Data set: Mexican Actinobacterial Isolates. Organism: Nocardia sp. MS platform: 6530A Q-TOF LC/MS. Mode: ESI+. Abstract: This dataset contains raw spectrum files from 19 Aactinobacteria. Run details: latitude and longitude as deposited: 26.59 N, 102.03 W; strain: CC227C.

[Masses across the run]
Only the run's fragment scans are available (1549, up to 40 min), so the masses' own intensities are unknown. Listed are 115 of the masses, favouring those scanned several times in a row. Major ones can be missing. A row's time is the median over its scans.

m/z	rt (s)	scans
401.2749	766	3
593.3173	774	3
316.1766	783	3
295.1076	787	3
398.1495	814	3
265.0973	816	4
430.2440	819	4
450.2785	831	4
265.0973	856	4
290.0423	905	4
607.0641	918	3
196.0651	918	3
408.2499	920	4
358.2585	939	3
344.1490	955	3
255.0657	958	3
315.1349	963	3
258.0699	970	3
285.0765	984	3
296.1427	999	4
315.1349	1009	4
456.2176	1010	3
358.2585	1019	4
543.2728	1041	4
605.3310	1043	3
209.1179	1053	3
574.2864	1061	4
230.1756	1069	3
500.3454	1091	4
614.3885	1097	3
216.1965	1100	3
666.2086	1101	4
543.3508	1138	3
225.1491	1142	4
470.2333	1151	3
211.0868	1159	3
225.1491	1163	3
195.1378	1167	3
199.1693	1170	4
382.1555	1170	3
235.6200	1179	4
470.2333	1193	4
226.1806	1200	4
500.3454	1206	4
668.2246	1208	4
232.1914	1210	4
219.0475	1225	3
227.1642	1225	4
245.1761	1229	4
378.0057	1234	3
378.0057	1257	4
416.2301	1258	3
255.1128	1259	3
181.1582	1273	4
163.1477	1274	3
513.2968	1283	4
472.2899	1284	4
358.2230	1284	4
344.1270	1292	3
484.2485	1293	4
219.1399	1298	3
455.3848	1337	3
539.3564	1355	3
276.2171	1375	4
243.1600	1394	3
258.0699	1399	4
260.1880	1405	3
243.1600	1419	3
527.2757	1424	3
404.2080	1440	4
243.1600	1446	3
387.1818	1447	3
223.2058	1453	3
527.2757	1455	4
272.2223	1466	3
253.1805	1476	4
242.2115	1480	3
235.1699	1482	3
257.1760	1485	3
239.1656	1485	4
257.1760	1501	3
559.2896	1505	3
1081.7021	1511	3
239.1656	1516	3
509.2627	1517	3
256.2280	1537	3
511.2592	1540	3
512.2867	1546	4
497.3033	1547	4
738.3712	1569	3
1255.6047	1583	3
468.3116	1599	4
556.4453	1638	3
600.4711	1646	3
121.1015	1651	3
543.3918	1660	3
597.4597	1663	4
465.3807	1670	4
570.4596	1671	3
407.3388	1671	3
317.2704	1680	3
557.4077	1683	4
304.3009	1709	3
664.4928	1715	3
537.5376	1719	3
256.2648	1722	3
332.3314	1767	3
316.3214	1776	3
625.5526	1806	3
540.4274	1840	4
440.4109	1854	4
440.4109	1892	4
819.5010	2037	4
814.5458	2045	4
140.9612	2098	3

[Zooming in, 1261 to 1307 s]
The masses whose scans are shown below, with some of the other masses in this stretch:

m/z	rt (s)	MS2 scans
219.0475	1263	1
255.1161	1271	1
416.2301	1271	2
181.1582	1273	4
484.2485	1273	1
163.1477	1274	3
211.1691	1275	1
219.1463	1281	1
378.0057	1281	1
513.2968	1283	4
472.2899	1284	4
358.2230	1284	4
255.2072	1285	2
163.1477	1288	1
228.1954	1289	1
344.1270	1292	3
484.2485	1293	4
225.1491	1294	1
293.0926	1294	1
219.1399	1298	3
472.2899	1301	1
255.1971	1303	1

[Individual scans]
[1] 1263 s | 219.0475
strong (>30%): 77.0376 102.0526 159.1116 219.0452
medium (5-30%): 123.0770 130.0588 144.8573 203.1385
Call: [M+H]+ of C12H10O2S; best candidate, uncertain: Diphenylsulfone, O=S(=O)(c1ccccc1)c1ccccc1.

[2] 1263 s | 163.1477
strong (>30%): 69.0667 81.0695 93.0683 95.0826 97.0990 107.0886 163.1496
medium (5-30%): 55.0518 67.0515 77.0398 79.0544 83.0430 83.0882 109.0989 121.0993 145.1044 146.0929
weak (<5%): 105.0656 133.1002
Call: Tentative composition C12H19+. Some main peaks are unassigned, so the spectrum may be mixed.

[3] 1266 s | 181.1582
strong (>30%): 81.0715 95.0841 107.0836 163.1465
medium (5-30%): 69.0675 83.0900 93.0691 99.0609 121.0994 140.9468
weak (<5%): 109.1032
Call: The ion is C12H21O+. Confidence 1.00.
Assigned peaks: 163.1465 C12H19+; 121.0994 C9H13+; 107.0836 C8H11+; 95.0841 C7H11+; 93.0691 C7H9+; 81.0715 C6H9+

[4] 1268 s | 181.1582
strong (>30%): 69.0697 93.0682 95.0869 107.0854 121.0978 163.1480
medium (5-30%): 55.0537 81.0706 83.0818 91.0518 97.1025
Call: The ion is C12H21O+. Confidence 1.00.
Assigned peaks: 163.1480 C12H19+; 107.0854 C8H11+; 97.1025 C7H13+; 95.0869 C7H11+; 93.0682 C7H9+; 81.0706 C6H9+; 69.0697 C5H9+; 55.0537 C4H7+

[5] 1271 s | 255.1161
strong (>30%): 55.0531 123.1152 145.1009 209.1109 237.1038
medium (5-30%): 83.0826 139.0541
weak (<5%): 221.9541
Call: Tentative composition C12H19N2O2S+. Confidence 0.51.
Assigned peaks: 237.1038 C12H17N2OS+; 209.1109 C11H17N2S+; 145.1009 C11H13+; 123.1152 C9H15+; 55.0531 C4H7+

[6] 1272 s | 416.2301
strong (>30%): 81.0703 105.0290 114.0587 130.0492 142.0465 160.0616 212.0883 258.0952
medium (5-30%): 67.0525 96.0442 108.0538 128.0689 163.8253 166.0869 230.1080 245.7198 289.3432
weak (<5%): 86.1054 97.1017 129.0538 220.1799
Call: By mass alone: 81.0703 C6H9+.

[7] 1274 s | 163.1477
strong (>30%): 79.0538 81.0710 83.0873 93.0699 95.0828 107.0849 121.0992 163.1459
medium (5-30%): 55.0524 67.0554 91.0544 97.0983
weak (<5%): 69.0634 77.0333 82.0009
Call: The ion is C12H19+. Confidence 1.00.
Assigned peaks: 163.1459 C12H19+ precursor; 121.0992 C9H13+; 107.0849 C8H11+; 93.0699 C7H9+; 91.0544 C7H7+; 81.0710 C6H9+; 79.0538 C6H7+; 67.0554 C5H7+; 55.0524 C4H7+

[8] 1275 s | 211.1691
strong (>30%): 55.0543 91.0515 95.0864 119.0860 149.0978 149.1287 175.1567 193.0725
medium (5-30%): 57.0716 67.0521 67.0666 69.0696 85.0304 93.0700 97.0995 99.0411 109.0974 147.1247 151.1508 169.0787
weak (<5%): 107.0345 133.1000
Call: The ion is C13H23O2+. Some main peaks are unassigned, so the spectrum may be mixed.

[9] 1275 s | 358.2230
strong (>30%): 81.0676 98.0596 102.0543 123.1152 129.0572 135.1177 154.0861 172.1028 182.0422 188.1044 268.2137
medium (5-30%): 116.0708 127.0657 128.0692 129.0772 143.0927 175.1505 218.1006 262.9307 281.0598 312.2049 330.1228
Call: By mass alone: 135.1177 C10H15+, 116.0708 C5H10NO2+, 102.0543 C4H8NO2+.

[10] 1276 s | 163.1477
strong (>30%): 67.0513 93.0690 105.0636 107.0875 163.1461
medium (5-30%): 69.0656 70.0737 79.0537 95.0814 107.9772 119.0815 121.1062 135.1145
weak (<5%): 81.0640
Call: Tentative composition C12H19+. Some main peaks are unassigned, so the spectrum may be mixed.

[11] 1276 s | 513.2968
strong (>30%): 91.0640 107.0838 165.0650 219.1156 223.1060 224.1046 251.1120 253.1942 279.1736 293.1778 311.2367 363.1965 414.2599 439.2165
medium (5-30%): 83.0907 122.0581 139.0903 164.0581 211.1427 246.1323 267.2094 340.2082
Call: Not annotated.

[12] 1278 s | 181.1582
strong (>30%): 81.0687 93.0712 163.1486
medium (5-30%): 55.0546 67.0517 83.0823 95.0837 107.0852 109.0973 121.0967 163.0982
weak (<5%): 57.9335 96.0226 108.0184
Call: The ion is C12H21O+. Confidence 1.00.
Assigned peaks: 163.1486 C12H19+; 107.0852 C8H11+; 95.0837 C7H11+; 93.0712 C7H9+; 81.0687 C6H9+; 55.0546 C4H7+

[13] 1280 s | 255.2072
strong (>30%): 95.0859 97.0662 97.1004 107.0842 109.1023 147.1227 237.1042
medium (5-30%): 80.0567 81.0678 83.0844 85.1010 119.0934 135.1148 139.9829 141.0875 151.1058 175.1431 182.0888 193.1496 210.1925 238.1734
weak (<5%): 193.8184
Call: Tentative composition C14H27N2O2+. Confidence 0.60.
Assigned peaks: 175.1431 C8H19N2O2+; 135.1148 C10H15+; 109.1023 C8H13+; 107.0842 C8H11+; 97.1004 C7H13+; 97.0662 C6H9O+; 95.0859 C7H11+; 85.1010 C6H13+; 83.0844 C6H11+; 81.0678 C6H9+

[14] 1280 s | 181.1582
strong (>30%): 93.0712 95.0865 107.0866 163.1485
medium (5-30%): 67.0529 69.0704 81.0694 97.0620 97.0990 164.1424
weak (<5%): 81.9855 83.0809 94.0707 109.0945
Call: The ion is C12H21O+. Confidence 1.00.
Assigned peaks: 163.1485 C12H19+; 107.0866 C8H11+; 95.0865 C7H11+; 93.0712 C7H9+; 81.0694 C6H9+; 69.0704 C5H9+; 67.0529 C5H7+

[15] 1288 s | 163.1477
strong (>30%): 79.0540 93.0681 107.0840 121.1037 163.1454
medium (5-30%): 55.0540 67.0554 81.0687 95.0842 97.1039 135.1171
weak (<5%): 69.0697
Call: Precursor loses C2H4 to 135.1171, C4H8 to 107.0840, C5H8 to 95.0842. By mass alone: 135.1171 C10H15+, 67.0554 C5H7+, 55.0540 C4H7+.

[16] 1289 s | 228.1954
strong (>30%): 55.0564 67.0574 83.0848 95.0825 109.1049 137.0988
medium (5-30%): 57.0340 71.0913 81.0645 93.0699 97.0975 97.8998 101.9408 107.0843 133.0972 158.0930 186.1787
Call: The ion is C13H26NO2+. Some main peaks are unassigned, so the spectrum may be mixed.

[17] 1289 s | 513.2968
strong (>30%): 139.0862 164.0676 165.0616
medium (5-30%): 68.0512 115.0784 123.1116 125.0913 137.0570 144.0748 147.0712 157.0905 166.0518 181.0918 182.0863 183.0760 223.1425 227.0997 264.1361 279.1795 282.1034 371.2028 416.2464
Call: By mass alone: 144.0748 C5H10N3O2+, 68.0512 C4H6N+.

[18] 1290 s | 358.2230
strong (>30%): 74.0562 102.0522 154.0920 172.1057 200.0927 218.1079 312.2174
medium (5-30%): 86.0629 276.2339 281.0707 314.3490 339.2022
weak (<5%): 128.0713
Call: Tentative composition C18H32NO6+.

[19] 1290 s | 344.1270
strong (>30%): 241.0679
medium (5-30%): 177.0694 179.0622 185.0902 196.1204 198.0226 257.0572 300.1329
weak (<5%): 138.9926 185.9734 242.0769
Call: Candidate ion formulas, none certain: C14H22N3O5S+ 0.09.

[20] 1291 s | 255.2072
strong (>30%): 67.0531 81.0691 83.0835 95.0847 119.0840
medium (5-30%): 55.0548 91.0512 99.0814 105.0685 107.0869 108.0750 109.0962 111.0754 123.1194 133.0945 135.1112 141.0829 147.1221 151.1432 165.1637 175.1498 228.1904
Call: Tentative composition C14H27N2O2+. Confidence 0.84.
Assigned peaks: 175.1498 C13H19+; 165.1637 C12H21+; 135.1112 C5H15N2O2+; 119.0840 C9H11+; 107.0869 C8H11+; 105.0685 C8H9+; 99.0814 C6H11O+; 95.0847 C7H11+; 91.0512 C2H7N2O2+; 83.0835 C6H11+; 81.0691 C6H9+; 67.0531 C5H7+; 55.0548 C4H7+

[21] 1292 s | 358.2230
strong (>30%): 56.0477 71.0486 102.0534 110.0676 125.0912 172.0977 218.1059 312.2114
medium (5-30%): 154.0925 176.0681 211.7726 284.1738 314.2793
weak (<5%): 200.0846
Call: Tentative composition C18H32NO6+. This scan alone may not settle the call.

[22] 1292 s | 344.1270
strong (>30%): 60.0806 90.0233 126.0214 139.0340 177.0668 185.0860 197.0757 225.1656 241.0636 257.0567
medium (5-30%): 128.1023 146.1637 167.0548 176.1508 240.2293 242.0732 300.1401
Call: By mass alone: 60.0806 C3H10N+. Candidate ion formulas, none certain: C15H20F2N3O2S+ 0.46; C14H22N3O5S+ 0.09.

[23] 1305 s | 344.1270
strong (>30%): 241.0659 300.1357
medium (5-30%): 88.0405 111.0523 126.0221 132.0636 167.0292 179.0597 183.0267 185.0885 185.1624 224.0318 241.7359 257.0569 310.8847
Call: Precursor loses CO2 to 300.1357. By mass alone: 132.0636 C5H10NO3+, 88.0405 C3H6NO2+.

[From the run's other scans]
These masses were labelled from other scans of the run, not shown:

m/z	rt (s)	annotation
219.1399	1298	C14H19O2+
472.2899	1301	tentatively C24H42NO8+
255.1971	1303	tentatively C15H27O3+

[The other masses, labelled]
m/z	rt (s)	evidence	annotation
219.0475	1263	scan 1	tentatively Diphenylsulfone, C12H10O2S [M+H]+, usually a lab contaminant
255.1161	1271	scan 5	tentatively C12H19N2O2S+
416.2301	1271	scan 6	unknown
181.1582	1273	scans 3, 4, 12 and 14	C12H21O+
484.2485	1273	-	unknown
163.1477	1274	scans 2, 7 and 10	tentatively C12H19+ (the spectrum may be mixed)
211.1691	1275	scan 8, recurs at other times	probably C13H23O2+ (the spectrum may be mixed) (perhaps background, or a peak's tail)
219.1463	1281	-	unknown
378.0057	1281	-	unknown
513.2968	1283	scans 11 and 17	unknown
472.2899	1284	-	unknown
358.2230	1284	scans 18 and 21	tentatively C18H32NO6+
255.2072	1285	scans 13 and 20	tentatively C14H27N2O2+
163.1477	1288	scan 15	unknown
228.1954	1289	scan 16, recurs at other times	probably C13H26NO2+ (the spectrum may be mixed) (perhaps background, or a peak's tail)
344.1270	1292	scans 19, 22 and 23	unknown
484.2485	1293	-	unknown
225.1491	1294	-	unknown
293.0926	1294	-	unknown